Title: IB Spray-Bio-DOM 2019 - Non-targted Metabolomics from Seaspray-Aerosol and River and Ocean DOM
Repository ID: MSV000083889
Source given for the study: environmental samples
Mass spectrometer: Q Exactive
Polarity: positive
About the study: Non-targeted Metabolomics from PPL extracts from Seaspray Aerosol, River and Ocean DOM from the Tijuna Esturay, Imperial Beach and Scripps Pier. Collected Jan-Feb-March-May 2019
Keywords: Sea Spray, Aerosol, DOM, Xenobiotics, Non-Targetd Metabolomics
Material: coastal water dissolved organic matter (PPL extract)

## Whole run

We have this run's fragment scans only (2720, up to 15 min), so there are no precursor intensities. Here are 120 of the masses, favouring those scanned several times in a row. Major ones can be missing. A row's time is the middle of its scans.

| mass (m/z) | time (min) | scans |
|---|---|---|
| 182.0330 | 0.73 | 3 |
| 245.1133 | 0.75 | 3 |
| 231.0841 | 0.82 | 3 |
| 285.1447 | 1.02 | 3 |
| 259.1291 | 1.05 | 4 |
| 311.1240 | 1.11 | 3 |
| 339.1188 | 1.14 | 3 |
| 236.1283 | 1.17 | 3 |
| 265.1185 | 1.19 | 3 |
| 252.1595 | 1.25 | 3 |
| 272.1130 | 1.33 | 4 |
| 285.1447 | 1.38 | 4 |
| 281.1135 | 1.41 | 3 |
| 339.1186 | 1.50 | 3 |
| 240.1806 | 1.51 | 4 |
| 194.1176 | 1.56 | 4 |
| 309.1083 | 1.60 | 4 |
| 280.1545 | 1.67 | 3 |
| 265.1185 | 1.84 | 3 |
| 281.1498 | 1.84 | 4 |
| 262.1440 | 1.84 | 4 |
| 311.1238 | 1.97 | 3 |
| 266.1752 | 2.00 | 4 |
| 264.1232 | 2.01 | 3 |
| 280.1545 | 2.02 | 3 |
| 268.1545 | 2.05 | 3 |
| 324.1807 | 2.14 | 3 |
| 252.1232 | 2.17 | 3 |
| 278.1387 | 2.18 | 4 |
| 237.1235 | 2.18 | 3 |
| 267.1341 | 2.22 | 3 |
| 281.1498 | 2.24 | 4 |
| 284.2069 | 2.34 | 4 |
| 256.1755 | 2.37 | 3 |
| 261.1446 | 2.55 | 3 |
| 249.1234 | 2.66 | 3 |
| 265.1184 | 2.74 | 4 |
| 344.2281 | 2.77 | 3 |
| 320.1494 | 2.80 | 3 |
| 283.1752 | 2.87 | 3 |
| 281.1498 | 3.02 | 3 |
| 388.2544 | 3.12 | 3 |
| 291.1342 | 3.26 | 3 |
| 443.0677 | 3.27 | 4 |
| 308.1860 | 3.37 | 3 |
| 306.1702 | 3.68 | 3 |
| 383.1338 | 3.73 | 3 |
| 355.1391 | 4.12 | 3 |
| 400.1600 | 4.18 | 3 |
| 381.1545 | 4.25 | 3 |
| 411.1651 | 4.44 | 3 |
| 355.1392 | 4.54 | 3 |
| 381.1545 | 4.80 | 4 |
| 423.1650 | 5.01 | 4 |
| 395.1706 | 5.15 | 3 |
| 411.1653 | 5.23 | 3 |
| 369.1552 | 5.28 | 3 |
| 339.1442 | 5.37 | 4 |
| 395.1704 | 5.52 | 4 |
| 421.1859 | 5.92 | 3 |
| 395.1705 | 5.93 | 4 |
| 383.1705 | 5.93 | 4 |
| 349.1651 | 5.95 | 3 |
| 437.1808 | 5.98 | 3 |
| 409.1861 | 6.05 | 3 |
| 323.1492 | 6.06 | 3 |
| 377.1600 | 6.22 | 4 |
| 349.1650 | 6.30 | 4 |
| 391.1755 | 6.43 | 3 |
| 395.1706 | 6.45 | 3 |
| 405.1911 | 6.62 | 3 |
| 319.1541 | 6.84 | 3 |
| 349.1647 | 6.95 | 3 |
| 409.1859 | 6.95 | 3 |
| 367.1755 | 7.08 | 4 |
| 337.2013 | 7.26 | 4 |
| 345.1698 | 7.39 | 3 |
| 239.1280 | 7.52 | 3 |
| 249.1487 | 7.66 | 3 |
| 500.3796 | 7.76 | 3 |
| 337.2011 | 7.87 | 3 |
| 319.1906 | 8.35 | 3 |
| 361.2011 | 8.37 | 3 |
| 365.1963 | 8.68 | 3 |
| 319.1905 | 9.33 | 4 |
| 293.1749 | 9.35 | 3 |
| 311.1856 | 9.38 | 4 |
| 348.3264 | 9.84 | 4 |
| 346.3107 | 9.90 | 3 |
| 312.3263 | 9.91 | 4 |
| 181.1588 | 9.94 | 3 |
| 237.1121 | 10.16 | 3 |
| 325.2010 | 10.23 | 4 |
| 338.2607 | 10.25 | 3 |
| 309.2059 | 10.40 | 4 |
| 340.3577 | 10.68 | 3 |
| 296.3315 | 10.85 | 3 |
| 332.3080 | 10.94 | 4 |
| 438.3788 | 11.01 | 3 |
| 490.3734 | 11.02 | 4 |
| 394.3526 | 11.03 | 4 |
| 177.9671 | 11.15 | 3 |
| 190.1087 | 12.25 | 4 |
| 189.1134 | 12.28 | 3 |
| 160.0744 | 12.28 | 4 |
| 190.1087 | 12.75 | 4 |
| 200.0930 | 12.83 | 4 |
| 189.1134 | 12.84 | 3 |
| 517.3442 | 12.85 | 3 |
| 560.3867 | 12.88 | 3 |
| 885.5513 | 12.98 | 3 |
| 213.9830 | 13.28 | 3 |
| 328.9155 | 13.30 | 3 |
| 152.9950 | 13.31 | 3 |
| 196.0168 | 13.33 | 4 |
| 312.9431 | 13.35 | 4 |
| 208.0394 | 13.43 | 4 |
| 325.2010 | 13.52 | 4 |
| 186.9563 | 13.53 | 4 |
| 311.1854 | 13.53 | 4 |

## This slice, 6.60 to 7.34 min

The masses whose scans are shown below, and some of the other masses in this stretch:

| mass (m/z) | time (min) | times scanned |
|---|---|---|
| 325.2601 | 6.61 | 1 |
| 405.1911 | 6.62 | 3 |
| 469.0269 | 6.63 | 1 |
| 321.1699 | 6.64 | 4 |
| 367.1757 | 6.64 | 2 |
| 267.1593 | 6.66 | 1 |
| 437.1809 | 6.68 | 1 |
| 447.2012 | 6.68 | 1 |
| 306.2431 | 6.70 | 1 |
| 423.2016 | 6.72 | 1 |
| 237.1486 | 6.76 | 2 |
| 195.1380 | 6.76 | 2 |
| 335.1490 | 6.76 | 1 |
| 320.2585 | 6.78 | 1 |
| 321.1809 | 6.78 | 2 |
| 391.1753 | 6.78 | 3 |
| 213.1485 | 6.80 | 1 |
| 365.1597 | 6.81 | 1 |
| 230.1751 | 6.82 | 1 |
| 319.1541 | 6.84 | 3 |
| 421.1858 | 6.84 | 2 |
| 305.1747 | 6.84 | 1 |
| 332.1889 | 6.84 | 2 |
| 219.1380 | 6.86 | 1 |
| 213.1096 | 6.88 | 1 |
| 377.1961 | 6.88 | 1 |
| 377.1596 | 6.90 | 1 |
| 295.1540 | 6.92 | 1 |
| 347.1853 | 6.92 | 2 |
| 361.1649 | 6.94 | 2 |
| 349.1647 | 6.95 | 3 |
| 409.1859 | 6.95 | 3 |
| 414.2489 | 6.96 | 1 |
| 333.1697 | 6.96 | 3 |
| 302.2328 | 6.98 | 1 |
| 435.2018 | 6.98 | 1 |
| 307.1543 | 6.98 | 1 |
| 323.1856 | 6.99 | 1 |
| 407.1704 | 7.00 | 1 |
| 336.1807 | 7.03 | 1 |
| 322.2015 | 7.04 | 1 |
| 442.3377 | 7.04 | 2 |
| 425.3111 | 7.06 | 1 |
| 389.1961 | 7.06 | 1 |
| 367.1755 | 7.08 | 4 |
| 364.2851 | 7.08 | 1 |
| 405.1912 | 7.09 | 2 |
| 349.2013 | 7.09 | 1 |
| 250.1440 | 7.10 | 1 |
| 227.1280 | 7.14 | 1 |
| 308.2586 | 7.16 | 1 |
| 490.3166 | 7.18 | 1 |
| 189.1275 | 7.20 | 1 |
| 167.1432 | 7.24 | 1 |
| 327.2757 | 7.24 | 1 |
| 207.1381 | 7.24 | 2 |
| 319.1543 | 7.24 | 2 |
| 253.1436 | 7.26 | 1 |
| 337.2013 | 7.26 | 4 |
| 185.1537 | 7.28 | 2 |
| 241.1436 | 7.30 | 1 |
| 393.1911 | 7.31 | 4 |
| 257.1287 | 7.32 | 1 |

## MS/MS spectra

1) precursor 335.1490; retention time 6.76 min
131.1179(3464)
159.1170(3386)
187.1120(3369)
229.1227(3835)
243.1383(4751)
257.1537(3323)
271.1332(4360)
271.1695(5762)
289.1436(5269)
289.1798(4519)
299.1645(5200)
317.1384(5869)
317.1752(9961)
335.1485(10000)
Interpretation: Ion C18H23O6+, likely [M+H]+ of C18H22O6; structure open.
Annotated peaks: 159.1170 C12H15+; 187.1120 C13H15O+; 229.1227 C15H17O2+; 243.1383 C16H19O2+ loss of C2H4O4; 257.1537 C17H21O2+ loss of CH2O4; 271.1332 C17H19O3+ loss of CH2O2 + H2O; 289.1436 C17H21O4+ loss of CH2O2; 317.1384 C18H21O5+ loss of H2O; 335.1485 precursor

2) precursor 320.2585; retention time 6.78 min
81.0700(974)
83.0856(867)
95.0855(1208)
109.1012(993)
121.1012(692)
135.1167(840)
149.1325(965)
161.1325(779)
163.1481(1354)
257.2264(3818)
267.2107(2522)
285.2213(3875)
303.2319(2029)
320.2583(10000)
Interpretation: The ion is C20H34NO2+.
Annotated peaks: 81.0700 C6H9+; 83.0856 C6H11+; 95.0855 C7H11+; 109.1012 C8H13+; 121.1012 C9H13+; 135.1167 C10H15+; 149.1325 C11H17+; 161.1325 C12H17+; 163.1481 C12H19+; 257.2264 C19H29+ loss of CH5NO2; 267.2107 C20H27+ loss of 2 H2O + NH3; 285.2213 C20H29O+ loss of H2O + NH3; 303.2319 C20H31O2+ loss of NH3; 320.2583 precursor

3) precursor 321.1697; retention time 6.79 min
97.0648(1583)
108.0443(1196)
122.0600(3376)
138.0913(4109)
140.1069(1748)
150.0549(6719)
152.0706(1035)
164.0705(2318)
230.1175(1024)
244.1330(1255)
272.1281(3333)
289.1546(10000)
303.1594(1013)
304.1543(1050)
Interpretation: Likely calcium adduct ion: CaC12H29N2O5+.

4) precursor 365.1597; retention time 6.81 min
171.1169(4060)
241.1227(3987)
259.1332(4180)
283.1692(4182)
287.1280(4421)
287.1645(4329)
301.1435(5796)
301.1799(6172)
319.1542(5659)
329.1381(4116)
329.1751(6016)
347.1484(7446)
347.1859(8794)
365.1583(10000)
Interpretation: Ion C19H25O7+, likely [M+H]+ of C19H24O7; structure open.
Annotated peaks: 171.1169 C13H15+; 241.1227 C16H17O2+; 259.1332 C16H19O3+; 287.1280 C17H19O4+ loss of C2H6O3; 287.1645 C18H23O3+ loss of CH2O4; 301.1435 C18H21O4+ loss of CH2O2 + H2O; 319.1542 C18H23O5+ loss of CH2O2; 329.1381 C19H21O5+ loss of 2 H2O; 347.1484 C19H23O6+ loss of H2O; 365.1583 precursor

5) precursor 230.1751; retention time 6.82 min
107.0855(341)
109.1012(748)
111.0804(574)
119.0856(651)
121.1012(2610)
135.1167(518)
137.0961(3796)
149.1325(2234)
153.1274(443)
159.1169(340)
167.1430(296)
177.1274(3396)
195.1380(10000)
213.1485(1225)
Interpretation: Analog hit: 2-((1S)-1-Hydroxypentyl)-4-methoxy-2,3-dihydropyran-6-one | CCCCC(O)C1CC(OC)=CC(=O)O1 | [M+NH4]+ | delta -1.9793 | +CH2 -O. Ion C12H24NO3+, neutral C12H20O3. The scaffold is a hypothesis.
Annotated peaks: 107.0855 C8H11+; 109.1012 C8H13+; 111.0804 C7H11O+; 119.0856 C9H11+; 121.1012 C9H13+; 135.1167 C10H15+; 137.0961 C9H13O+; 149.1325 C11H17+; 153.1274 C10H17O+ loss of C2H7NO2; 167.1430 C11H19O+ loss of CH5NO2; 177.1274 C12H17O+ loss of 2 H2O + NH3; 195.1380 C12H19O2+ loss of H2O + NH3; 213.1485 C12H21O3+ loss of NH3

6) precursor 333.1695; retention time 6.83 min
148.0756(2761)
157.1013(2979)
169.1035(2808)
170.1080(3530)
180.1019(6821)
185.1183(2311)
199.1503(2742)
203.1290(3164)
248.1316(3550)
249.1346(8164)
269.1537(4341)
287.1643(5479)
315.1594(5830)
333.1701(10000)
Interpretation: The ion is C19H25O5+.
Annotated peaks: 157.1013 C12H13+; 185.1183 C10H17O3+; 269.1537 C18H21O2+ loss of CH2O2 + H2O; 287.1643 C18H23O3+ loss of CH2O2; 315.1594 C19H23O4+ loss of H2O; 333.1701 precursor

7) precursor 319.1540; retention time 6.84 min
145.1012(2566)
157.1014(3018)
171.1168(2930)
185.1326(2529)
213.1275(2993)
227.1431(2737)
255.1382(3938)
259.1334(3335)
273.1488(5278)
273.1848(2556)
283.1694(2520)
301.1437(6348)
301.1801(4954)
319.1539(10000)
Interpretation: The ion is C18H23O5+.
Annotated peaks: 145.1012 C11H13+; 157.1014 C12H13+; 171.1168 C13H15+; 185.1326 C14H17+; 213.1275 C15H17O+; 227.1431 C16H19O+ loss of C2H4O4; 255.1382 C17H19O2+ loss of CH2O2 + H2O; 259.1334 C16H19O3+ loss of C2H4O2; 273.1488 C17H21O3+ loss of CH2O2; 301.1437 C18H21O4+ loss of H2O; 319.1539 precursor

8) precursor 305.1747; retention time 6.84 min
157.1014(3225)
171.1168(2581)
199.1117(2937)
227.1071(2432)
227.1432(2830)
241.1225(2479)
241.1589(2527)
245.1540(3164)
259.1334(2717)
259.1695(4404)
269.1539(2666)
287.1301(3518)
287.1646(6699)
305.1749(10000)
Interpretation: The ion is C18H25O4+.
Annotated peaks: 157.1014 C12H13+; 171.1168 C13H15+; 199.1117 C14H15O+; 227.1071 C15H15O2+; 227.1432 C16H19O+ loss of C2H6O3; 241.1225 C16H17O2+; 241.1589 C17H21O+ loss of CH2O2 + H2O; 245.1540 C16H21O2+ loss of C2H4O2; 259.1334 C16H19O3+ loss of C2H6O; 259.1695 C17H23O2+ loss of CH2O2; 269.1539 C18H21O2+ loss of 2 H2O; 287.1646 C18H23O3+ loss of H2O; 305.1749 precursor

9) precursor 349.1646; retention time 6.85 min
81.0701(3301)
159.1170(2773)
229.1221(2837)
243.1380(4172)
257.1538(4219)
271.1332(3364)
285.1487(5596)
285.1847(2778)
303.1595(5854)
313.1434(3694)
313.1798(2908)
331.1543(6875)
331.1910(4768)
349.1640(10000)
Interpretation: The ion is C19H25O6+.
Annotated peaks: 81.0701 C6H9+; 159.1170 C12H15+; 229.1221 C15H17O2+; 243.1380 C16H19O2+; 257.1538 C17H21O2+ loss of C2H4O4; 271.1332 C17H19O3+ loss of C2H6O3; 285.1487 C18H21O3+ loss of CH2O2 + H2O; 303.1595 C18H23O4+ loss of CH2O2; 313.1434 C19H21O4+ loss of 2 H2O; 331.1543 C19H23O5+ loss of H2O; 349.1640 precursor

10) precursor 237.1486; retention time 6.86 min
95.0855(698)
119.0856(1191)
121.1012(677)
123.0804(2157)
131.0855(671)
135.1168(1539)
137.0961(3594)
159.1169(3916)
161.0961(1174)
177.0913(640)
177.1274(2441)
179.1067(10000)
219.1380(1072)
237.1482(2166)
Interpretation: Ion C14H21O3+, likely [M+H]+ of C14H20O3; structure open.
Annotated peaks: 95.0855 C7H11+; 119.0856 C9H11+; 121.1012 C9H13+; 123.0804 C8H11O+; 131.0855 C10H11+; 135.1168 C10H15+; 137.0961 C9H13O+; 159.1169 C12H15+ loss of C2H6O3; 161.0961 C11H13O+ loss of C3H8O2; 177.0913 C11H13O2+ loss of C3H8O; 177.1274 C12H17O+ loss of C2H4O2; 179.1067 C11H15O2+ loss of C3H6O; 219.1380 C14H19O2+ loss of H2O; 237.1482 precursor
Ranked candidates for C14H20O3 [M+H]+: CC(=O)C=C(C)C12OOC(C=C1C)CC2(C)C: 0.39; CC(=O)C=C(C)C12OC1(C)C1OC1CC2(C)C: 0.07; CC(=O)C=CC12OC1(C)C1(CCC2(C)C)CO1: 0.05; none of these: 0.49

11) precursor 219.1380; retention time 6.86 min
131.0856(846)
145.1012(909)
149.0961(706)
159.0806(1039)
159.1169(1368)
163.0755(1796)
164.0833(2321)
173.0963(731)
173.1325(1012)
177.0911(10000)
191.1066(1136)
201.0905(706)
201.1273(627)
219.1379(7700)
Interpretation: The ion is C14H19O2+.
Annotated peaks: 131.0856 C10H11+ loss of C4H8O2; 145.1012 C11H13+ loss of C3H6O2; 149.0961 C10H13O+ loss of C4H6O; 159.0806 C11H11O+ loss of C3H8O; 159.1169 C12H15+ loss of C2H4O2; 163.0755 C10H11O2+ loss of C4H8; 164.0833 C10H12O2+•; 173.0963 C12H13O+ loss of C2H6O; 173.1325 C13H17+ loss of CH2O2; 177.0911 C11H13O2+ loss of C3H6; 191.1066 C12H15O2+ loss of C2H4; 201.1273 C14H17O+ loss of H2O; 219.1379 precursor

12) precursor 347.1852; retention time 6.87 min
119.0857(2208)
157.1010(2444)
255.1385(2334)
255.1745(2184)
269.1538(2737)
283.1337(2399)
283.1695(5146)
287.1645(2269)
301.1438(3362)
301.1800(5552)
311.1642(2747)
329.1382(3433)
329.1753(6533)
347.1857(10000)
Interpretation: The ion is C20H27O5+.
Annotated peaks: 119.0857 C9H11+; 157.1010 C12H13+; 255.1385 C17H19O2+ loss of C3H8O3; 255.1745 C18H23O+ loss of C2H4O4; 269.1538 C18H21O2+ loss of C2H6O3; 283.1337 C18H19O3+; 283.1695 C19H23O2+ loss of CH2O2 + H2O; 287.1645 C18H23O3+ loss of C2H4O2; 301.1438 C18H21O4+ loss of C2H6O; 301.1800 C19H25O3+ loss of CH2O2; 311.1642 C20H23O3+ loss of 2 H2O; 329.1753 C20H25O4+ loss of H2O; 347.1857 precursor

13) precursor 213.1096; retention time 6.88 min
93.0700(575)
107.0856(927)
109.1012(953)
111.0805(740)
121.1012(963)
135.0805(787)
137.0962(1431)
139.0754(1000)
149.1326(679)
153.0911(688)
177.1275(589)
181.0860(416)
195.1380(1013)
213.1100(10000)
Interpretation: Tentative composition C9H18NaO4+.
Annotated peaks: 93.0700 C7H9+; 107.0856 C8H11+; 109.1012 C8H13+; 111.0805 C7H11O+; 121.1012 C9H13+; 135.0805 C9H11O+; 137.0962 C9H13O+; 139.0754 C8H11O2+; 153.0911 C9H13O2+; 213.1100 precursor

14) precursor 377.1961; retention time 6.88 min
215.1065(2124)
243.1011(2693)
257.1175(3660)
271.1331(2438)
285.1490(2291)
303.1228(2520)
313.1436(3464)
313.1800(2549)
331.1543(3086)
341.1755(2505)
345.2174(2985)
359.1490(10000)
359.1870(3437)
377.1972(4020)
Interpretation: Ion C21H29O6+, likely [M+H]+ of C21H28O6; structure open.
Annotated peaks: 215.1065 C14H15O2+; 243.1011 C15H15O3+; 257.1175 C16H17O3+; 271.1331 C17H19O3+; 285.1490 C18H21O3+ loss of C3H8O3; 303.1228 C17H19O5+ loss of C4H10O; 313.1436 C19H21O4+; 313.1800 C20H25O3+ loss of CH2O2 + H2O; 331.1543 C19H23O5+ loss of C2H6O; 341.1755 C21H25O4+ loss of 2 H2O; 377.1972 precursor

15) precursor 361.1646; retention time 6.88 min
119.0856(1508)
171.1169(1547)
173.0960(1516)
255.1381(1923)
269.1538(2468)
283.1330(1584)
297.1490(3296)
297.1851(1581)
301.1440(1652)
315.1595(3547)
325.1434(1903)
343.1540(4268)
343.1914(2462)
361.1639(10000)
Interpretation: The ion is C20H25O6+.
Annotated peaks: 119.0856 C9H11+; 171.1169 C13H15+; 173.0960 C12H13O+; 255.1381 C17H19O2+; 269.1538 C18H21O2+ loss of C2H4O4; 283.1330 C18H19O3+ loss of C2H6O3; 297.1490 C19H21O3+ loss of CH2O2 + H2O; 301.1440 C18H21O4+ loss of C2H4O2; 315.1595 C19H23O4+ loss of CH2O2; 325.1434 C20H21O4+ loss of 2 H2O; 343.1540 C20H23O5+ loss of H2O; 361.1639 precursor

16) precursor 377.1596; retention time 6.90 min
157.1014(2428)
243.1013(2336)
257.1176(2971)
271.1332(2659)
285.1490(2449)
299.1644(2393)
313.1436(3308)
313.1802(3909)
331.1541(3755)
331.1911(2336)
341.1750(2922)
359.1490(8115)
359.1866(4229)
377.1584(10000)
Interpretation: Ion C20H25O7+, likely [M+H]+ of C20H24O7; structure open.
Annotated peaks: 157.1014 C12H13+; 243.1013 C15H15O3+; 257.1176 C16H17O3+; 271.1332 C17H19O3+; 285.1490 C18H21O3+ loss of C2H4O4; 299.1644 C19H23O3+ loss of CH2O4; 313.1436 C19H21O4+ loss of CH2O2 + H2O; 331.1541 C19H23O5+ loss of CH2O2; 359.1490 C20H23O6+ loss of H2O; 377.1584 precursor

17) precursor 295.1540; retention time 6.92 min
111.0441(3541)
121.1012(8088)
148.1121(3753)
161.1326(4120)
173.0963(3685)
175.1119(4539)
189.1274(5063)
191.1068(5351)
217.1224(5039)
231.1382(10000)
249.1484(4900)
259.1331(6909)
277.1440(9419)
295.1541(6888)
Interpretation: Ion C16H23O5+, likely [M+H]+ of C16H22O5; structure open.
Annotated peaks: 111.0441 C6H7O2+; 121.1012 C9H13+; 161.1326 C12H17+; 173.0963 C12H13O+; 175.1119 C12H15O+; 189.1274 C13H17O+; 191.1068 C12H15O2+; 217.1224 C14H17O2+ loss of C2H6O3; 231.1382 C15H19O2+ loss of CH2O2 + H2O; 249.1484 C15H21O3+ loss of CH2O2; 259.1331 C16H19O3+ loss of 2 H2O; 277.1440 C16H21O4+ loss of H2O; 295.1541 precursor

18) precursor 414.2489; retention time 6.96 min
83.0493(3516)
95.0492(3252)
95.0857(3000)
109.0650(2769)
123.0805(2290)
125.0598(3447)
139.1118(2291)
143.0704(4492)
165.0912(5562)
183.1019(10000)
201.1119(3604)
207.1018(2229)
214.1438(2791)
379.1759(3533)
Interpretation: Ion C21H36NO7+, likely [M+H]+ of C21H35NO7; structure open.
Annotated peaks: 83.0493 C5H7O+; 95.0492 C6H7O+; 95.0857 C7H11+; 109.0650 C7H9O+; 123.0805 C8H11O+; 125.0598 C7H9O2+; 139.1118 C9H15O+; 143.0704 C7H11O3+; 165.0912 C10H13O2+; 183.1019 C10H15O3+; 201.1119 C10H17O4+; 207.1018 C12H15O3+; 214.1438 C11H20NO3+

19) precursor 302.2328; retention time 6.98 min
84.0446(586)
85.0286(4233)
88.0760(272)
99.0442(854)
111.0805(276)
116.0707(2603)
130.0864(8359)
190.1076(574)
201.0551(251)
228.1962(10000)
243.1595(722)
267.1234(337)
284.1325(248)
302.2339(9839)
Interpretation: The ion is C16H32NO4+.
Annotated peaks: 84.0446 C4H6NO+; 85.0286 C4H5O2+; 99.0442 C5H7O2+; 116.0707 C5H10NO2+; 130.0864 C6H12NO2+; 190.1076 C8H16NO4+; 228.1962 C13H26NO2+ loss of C3H6O2; 243.1595 C13H23O4+ loss of C3H9N; 302.2339 precursor

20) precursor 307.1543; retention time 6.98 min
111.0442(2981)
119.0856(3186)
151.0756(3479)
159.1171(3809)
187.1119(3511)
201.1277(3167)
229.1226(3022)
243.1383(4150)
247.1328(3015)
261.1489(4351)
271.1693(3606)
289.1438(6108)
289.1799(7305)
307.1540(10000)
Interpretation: Ion C17H23O5+, likely [M+H]+ of C17H22O5; structure open.
Annotated peaks: 111.0442 C6H7O2+; 119.0856 C9H11+; 151.0756 C9H11O2+; 159.1171 C12H15+; 187.1119 C13H15O+; 201.1277 C14H17O+; 229.1226 C15H17O2+ loss of C2H6O3; 243.1383 C16H19O2+ loss of CH2O2 + H2O; 247.1328 C15H19O3+ loss of C2H4O2; 261.1489 C16H21O3+ loss of CH2O2; 289.1438 C17H21O4+ loss of H2O; 307.1540 precursor

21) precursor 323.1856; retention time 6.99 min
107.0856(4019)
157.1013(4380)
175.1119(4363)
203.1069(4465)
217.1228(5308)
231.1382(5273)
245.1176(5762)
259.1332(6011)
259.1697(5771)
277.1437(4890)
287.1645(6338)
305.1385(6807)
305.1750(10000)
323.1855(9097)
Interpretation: The ion is C18H27O5+.
Annotated peaks: 107.0856 C8H11+; 157.1013 C12H13+; 175.1119 C12H15O+; 203.1069 C13H15O2+; 217.1228 C14H17O2+; 231.1382 C15H19O2+ loss of C3H8O3; 245.1176 C15H17O3+; 259.1332 C16H19O3+; 259.1697 C17H23O2+ loss of CH2O2 + H2O; 277.1437 C16H21O4+ loss of C2H6O; 287.1645 C18H23O3+ loss of 2 H2O; 305.1750 C18H25O4+ loss of H2O; 323.1855 precursor

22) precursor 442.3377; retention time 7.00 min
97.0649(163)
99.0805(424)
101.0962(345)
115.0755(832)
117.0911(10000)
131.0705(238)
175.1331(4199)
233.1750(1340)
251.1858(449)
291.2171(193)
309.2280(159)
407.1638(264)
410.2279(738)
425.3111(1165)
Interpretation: Tentatively PPG (7), CC(O)COC(C)COC(C)COC(C)COC(C)COC(C)COC(C)CO (C21H44O8, [M+NH4]+). Class: Organooxygen compounds.
Annotated peaks: 99.0805 C6H11O+; 115.0755 C6H11O2+; 117.0911 C6H13O2+; 175.1331 C9H19O3+; 233.1750 C12H25O4+; 251.1858 C12H27O5+; 425.3111 C21H45O8+ loss of NH3
Ranked candidates for C21H44O8 [M+NH4]+: PPG (7), CC(O)COC(C)COC(C)COC(C)COC(C)COC(C)COC(C)CO: 0.66; CC(O)COCC(C)OCC(C)OCC(C)OCC(C)OCC(C)OCC(C)O: 0.04; none of these: 0.30

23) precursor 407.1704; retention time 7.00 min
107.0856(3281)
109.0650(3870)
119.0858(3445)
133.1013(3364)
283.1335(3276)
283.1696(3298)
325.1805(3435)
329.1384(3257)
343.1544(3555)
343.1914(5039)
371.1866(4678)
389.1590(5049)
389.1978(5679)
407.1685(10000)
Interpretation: Tentative composition C21H27O8+.
Annotated peaks: 107.0856 C8H11+; 109.0650 C7H9O+; 119.0858 C9H11+; 133.1013 C10H13+; 283.1335 C18H19O3+; 283.1696 C19H23O2+; 329.1384 C19H21O5+ loss of C2H6O3; 343.1544 C20H23O5+ loss of CH2O2 + H2O; 389.1590 C21H25O7+ loss of H2O; 407.1685 precursor

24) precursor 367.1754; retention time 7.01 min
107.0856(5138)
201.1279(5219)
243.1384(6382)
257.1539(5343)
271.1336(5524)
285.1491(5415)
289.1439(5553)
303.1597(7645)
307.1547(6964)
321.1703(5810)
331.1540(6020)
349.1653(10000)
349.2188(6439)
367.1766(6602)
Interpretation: Ion C19H27O7+, likely [M+H]+ of C19H26O7; structure open.
Annotated peaks: 107.0856 C8H11+; 201.1279 C14H17O+; 243.1384 C16H19O2+; 257.1539 C17H21O2+; 271.1336 C17H19O3+; 285.1491 C18H21O3+; 289.1439 C17H21O4+ loss of C2H6O3; 303.1597 C18H23O4+ loss of CH2O2 + H2O; 307.1547 C17H23O5+ loss of C2H4O2; 321.1703 C18H25O5+ loss of CH2O2; 331.1540 C19H23O5+ loss of 2 H2O; 349.1653 C19H25O6+ loss of H2O; 367.1766 precursor

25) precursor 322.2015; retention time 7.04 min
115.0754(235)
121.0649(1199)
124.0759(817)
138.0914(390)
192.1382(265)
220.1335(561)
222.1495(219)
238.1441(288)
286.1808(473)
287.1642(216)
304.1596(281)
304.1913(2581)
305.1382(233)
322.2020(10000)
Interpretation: The ion is C18H28NO4+.
Annotated peaks: 115.0754 C6H11O2+; 121.0649 C8H9O+; 124.0759 C7H10NO+; 138.0914 C8H12NO+; 192.1382 C12H18NO+; 220.1335 C13H18NO2+; 222.1495 C13H20NO2+; 238.1441 C13H20NO3+ loss of C5H8O; 286.1808 C18H24NO2+ loss of 2 H2O; 287.1642 C18H23O3+ loss of H2O + NH3; 304.1913 C18H26NO3+ loss of H2O; 322.2020 precursor

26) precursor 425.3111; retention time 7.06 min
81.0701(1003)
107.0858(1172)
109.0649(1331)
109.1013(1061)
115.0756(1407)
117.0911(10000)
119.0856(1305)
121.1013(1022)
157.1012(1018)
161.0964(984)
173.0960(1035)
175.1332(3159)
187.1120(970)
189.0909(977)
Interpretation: Appears at about the same time as scan 22, and together they fit one molecule, C21H44O8, as [M+NH4]+ there and [M+H]+ here. [M+H]+ of C21H44O8; probably PPG (7), CC(O)COC(C)COC(C)COC(C)COC(C)COC(C)COC(C)CO or a near isomer.
Annotated peaks: 81.0701 C6H9+; 107.0858 C8H11+; 109.0649 C7H9O+; 109.1013 C8H13+; 115.0756 C6H11O2+; 117.0911 C6H13O2+; 119.0856 C9H11+; 121.1013 C9H13+; 157.1012 C12H13+; 161.0964 C11H13O+; 173.0960 C12H13O+; 175.1332 C9H19O3+; 187.1120 C13H15O+; 189.0909 C12H13O2+
Ranked candidates for C21H44O8 [M+H]+: PPG (7), CC(O)COC(C)COC(C)COC(C)COC(C)COC(C)COC(C)CO: 0.28; CC(O)COCC(C)OCC(C)OCC(C)OCC(C)OCC(C)OCC(C)O: 0.05; OCCCOCCCOCCCOCCCOCCCOCCCOCCCO: 0.04; none of these: 0.63

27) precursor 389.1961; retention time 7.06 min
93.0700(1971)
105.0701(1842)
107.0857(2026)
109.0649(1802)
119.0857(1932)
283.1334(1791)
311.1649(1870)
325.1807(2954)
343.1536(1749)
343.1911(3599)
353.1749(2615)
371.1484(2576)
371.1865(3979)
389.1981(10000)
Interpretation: The ion is C22H29O6+.
Annotated peaks: 93.0700 C7H9+; 105.0701 C8H9+; 107.0857 C8H11+; 109.0649 C7H9O+; 119.0857 C9H11+; 283.1334 C18H19O3+; 311.1649 C20H23O3+ loss of C2H6O3; 325.1807 C21H25O3+ loss of CH2O2 + H2O; 343.1536 C20H23O5+ loss of C2H6O; 343.1911 C21H27O4+ loss of CH2O2; 353.1749 C22H25O4+ loss of 2 H2O; 371.1865 C22H27O5+ loss of H2O; 389.1981 precursor

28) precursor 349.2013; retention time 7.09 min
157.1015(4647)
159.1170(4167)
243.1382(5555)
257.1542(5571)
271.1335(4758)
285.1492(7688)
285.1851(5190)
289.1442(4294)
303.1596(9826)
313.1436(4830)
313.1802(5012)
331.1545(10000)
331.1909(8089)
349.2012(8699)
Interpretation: Ion C20H29O5+, likely [M+H]+ of C20H28O5; structure open.
Annotated peaks: 157.1015 C12H13+; 159.1170 C12H15+; 243.1382 C16H19O2+; 257.1542 C17H21O2+ loss of C3H8O3; 271.1335 C17H19O3+; 285.1492 C18H21O3+; 285.1851 C19H25O2+ loss of CH2O2 + H2O; 289.1442 C17H21O4+ loss of C3H8O; 303.1596 C18H23O4+ loss of C2H6O; 313.1802 C20H25O3+ loss of 2 H2O; 331.1909 C20H27O4+ loss of H2O; 349.2012 precursor

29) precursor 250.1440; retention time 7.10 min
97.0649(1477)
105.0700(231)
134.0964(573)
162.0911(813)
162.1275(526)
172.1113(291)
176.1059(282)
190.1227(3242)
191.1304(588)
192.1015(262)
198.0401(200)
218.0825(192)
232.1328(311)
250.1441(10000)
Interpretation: The ion is C14H20NO3+.
Annotated peaks: 97.0649 C6H9O+; 105.0700 C8H9+; 134.0964 C9H12N+; 162.0911 C10H12NO+ loss of C4H8O2; 162.1275 C11H16N+ loss of C3H4O3; 172.1113 C12H14N+ loss of C2H6O3; 190.1227 C12H16NO+ loss of C2H4O2; 191.1304 C12H17NO+•; 192.1015 C11H14NO2+ loss of C3H6O; 232.1328 C14H18NO2+ loss of H2O; 250.1441 precursor

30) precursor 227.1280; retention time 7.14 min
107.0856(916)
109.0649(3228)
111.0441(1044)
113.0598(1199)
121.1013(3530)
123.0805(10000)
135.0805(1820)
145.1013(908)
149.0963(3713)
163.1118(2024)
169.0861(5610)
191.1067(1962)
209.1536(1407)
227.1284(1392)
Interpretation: Ion C12H19O4+, likely [M+H]+ of C12H18O4; structure open.
Annotated peaks: 107.0856 C8H11+; 109.0649 C7H9O+; 111.0441 C6H7O2+; 113.0598 C6H9O2+; 121.1013 C9H13+; 123.0805 C8H11O+; 135.0805 C9H11O+ loss of C3H8O3; 145.1013 C11H13+; 149.0963 C10H13O+ loss of C2H6O3; 163.1118 C11H15O+ loss of CH2O2 + H2O; 169.0861 C9H13O3+ loss of C3H6O; 191.1067 C12H15O2+ loss of 2 H2O; 227.1284 precursor

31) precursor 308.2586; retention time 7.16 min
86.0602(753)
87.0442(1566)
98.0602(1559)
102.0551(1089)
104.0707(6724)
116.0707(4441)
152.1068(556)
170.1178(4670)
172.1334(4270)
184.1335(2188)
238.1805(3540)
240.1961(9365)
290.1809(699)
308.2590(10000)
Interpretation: The ion is C19H34NO2+.
Annotated peaks: 86.0602 C4H8NO+; 87.0442 C4H7O2+; 98.0602 C5H8NO+; 102.0551 C4H8NO2+; 104.0707 C4H10NO2+; 116.0707 C5H10NO2+; 152.1068 C9H14NO+; 170.1178 C9H16NO2+; 172.1334 C9H18NO2+; 184.1335 C10H18NO2+; 238.1805 C14H24NO2+ loss of C5H10; 240.1961 C14H26NO2+ loss of C5H8; 308.2590 precursor

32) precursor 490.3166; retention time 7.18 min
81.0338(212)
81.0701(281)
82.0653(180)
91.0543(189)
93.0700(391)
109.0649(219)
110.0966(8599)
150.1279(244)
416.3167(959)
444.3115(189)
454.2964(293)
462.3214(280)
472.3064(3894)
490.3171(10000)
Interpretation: The ion is C28H44NO6+.
Annotated peaks: 93.0700 C7H9+; 110.0966 C7H12N+; 416.3167 C26H42NO3+ loss of C2H2O3; 472.3064 C28H42NO5+ loss of H2O; 490.3171 precursor

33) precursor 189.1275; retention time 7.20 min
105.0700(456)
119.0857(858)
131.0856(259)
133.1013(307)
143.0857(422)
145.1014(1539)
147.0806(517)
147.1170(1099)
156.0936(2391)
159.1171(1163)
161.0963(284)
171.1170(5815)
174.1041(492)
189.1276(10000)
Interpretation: The ion is C13H17O+.
Annotated peaks: 105.0700 C8H9+ loss of C5H8O; 119.0857 C9H11+ loss of C4H6O; 131.0856 C10H11+ loss of C3H6O; 133.1013 C10H13+ loss of C3H4O; 143.0857 C11H11+ loss of C2H6O; 145.1014 C11H13+ loss of C2H4O; 147.0806 C10H11O+ loss of C3H6; 147.1170 C11H15+ loss of C2H2O; 156.0936 C12H12+•; 159.1171 C12H15+ loss of CH2O; 161.0963 C11H13O+ loss of C2H4; 171.1170 C13H15+ loss of H2O; 189.1276 precursor

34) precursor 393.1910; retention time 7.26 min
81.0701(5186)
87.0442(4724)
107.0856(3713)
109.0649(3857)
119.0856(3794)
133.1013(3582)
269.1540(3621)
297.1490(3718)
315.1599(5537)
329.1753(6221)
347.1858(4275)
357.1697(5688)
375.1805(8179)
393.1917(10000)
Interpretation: Ion C21H29O7+, likely [M+H]+ of C21H28O7; structure open.
Annotated peaks: 81.0701 C6H9+; 87.0442 C4H7O2+; 107.0856 C8H11+; 109.0649 C7H9O+; 119.0856 C9H11+; 133.1013 C10H13+; 269.1540 C18H21O2+; 297.1490 C19H21O3+; 315.1599 C19H23O4+ loss of C2H6O3; 329.1753 C20H25O4+ loss of CH2O2 + H2O; 347.1858 C20H27O5+ loss of CH2O2; 357.1697 C21H25O5+ loss of 2 H2O; 375.1805 C21H27O6+ loss of H2O; 393.1917 precursor

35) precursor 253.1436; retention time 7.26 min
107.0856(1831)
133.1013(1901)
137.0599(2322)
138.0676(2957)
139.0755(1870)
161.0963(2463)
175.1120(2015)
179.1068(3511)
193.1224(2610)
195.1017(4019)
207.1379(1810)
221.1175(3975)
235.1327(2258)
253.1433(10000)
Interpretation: The ion is C14H21O4+.
Annotated peaks: 107.0856 C8H11+; 133.1013 C10H13+; 137.0599 C8H9O2+; 138.0676 C8H10O2+•; 139.0755 C8H11O2+; 161.0963 C11H13O+ loss of C3H8O3; 175.1120 C12H15O+ loss of C2H6O3; 179.1068 C11H15O2+ loss of C3H6O2; 193.1224 C12H17O2+ loss of C2H4O2; 195.1017 C11H15O3+ loss of C3H6O; 207.1379 C13H19O2+ loss of CH2O2; 221.1175 C13H17O3+ loss of CH4O; 235.1327 C14H19O3+ loss of H2O; 253.1433 precursor

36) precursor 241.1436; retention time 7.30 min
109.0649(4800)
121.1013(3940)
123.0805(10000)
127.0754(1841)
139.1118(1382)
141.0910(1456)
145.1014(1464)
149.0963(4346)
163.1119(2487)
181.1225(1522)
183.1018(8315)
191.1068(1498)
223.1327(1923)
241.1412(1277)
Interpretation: The ion is C13H21O4+.
Annotated peaks: 109.0649 C7H9O+; 121.1013 C9H13+; 123.0805 C8H11O+; 127.0754 C7H11O2+; 139.1118 C9H15O+; 141.0910 C8H13O2+; 145.1014 C11H13+; 149.0963 C10H13O+ loss of C3H8O3; 163.1119 C11H15O+ loss of C2H6O3; 181.1225 C11H17O2+ loss of C2H4O2; 183.1018 C10H15O3+ loss of C3H6O; 191.1068 C12H15O2+; 223.1327 C13H19O3+ loss of H2O; 241.1412 precursor

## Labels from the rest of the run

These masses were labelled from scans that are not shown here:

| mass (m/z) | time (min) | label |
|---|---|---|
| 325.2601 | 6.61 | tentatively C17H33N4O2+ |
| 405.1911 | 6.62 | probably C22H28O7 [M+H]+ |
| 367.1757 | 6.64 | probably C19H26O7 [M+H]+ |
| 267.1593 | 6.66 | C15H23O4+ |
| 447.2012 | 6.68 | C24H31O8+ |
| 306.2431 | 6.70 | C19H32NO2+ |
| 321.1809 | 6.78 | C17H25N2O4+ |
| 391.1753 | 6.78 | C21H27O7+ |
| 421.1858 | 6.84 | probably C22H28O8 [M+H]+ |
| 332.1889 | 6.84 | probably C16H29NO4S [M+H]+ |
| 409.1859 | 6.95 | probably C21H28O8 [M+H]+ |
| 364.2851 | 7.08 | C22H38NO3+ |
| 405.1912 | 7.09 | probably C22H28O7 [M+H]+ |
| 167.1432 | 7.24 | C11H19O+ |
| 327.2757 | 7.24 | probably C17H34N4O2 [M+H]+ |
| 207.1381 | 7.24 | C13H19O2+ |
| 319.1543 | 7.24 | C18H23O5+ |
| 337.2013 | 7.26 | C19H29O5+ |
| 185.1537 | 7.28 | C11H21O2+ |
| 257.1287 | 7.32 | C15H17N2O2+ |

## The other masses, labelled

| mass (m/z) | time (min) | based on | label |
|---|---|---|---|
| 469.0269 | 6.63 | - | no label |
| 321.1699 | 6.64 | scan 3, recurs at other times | probably a calcium adduct ion (perhaps background, or a peak's tail) |
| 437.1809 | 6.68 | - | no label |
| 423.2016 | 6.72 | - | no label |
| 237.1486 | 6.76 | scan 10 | probably C14H20O3 [M+H]+ |
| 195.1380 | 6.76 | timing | probably [M+H-H2O]+ of the molecule that gives 230.1751 (C12H20O3) |
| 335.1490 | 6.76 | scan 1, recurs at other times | probably C18H22O6 [M+H]+ (perhaps background, or a peak's tail) |
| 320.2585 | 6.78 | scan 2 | C20H34NO2+ |
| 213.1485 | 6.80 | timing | probably [M+H]+ of the molecule that gives 230.1751 (C12H20O3) |
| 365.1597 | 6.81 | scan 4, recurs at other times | probably C19H24O7 [M+H]+ (perhaps background, or a peak's tail) |
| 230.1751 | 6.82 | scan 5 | probably C12H20O3 [M+NH4]+ |
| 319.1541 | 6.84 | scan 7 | C18H23O5+ |
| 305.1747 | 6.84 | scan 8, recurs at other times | C18H25O4+ (perhaps background, or a peak's tail) |
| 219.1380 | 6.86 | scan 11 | C14H19O2+ |
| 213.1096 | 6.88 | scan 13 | tentatively C9H18NaO4+ |
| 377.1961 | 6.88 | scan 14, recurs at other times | probably C21H28O6 [M+H]+ (perhaps background, or a peak's tail) |
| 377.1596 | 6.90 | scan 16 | probably C20H24O7 [M+H]+ |
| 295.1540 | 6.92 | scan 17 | probably C16H22O5 [M+H]+ |
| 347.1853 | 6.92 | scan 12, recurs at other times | C20H27O5+ (perhaps background, or a peak's tail) |
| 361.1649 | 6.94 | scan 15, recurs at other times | C20H25O6+ (perhaps background, or a peak's tail) |
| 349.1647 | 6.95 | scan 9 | C19H25O6+ |
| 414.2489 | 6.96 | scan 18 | probably C21H35NO7 [M+H]+ |
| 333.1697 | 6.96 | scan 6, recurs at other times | C19H25O5+ (perhaps background, or a peak's tail) |
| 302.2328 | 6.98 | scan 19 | C16H32NO4+ |
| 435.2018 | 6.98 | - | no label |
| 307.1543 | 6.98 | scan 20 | probably C17H22O5 [M+H]+ |
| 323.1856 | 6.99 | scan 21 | C18H27O5+ |
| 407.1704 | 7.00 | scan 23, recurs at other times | tentatively C21H27O8+ (perhaps background, or a peak's tail) |
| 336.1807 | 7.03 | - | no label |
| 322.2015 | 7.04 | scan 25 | C18H28NO4+ |
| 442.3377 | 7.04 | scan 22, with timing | probably [M+NH4]+ of the molecule that gives 425.3111 (likely PPG (7) or an isomer), usually a lab contaminant |
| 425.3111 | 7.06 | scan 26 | likely PPG (7) or an isomer, C21H44O8 [M+H]+, usually a lab contaminant |
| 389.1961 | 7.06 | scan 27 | C22H29O6+ |
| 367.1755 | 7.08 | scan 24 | probably C19H26O7 [M+H]+ |
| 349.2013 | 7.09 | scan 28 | probably C20H28O5 [M+H]+ |
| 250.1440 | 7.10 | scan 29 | C14H20NO3+ |
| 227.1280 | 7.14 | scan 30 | probably C12H18O4 [M+H]+ |
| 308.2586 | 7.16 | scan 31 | C19H34NO2+ |
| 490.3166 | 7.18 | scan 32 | C28H44NO6+ |
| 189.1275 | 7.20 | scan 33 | C13H17O+ |
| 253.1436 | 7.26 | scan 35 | C14H21O4+ |
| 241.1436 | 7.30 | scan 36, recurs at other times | C13H21O4+ (perhaps background, or a peak's tail) |
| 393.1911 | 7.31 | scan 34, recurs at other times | probably C21H28O7 [M+H]+ (perhaps background, or a peak's tail) |

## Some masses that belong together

- At 6.82 min, 3 masses probably come from one molecule, C12H20O3: 230.1751 [M+NH4]+, 213.1485 [M+H]+ and 195.1380 [M+H-H2O]+.
- At 7.06 min, 2 masses probably come from one molecule, likely PPG (7) or an isomer (C21H44O8), usually a lab contaminant: 425.3111 [M+H]+ and 442.3377 [M+NH4]+.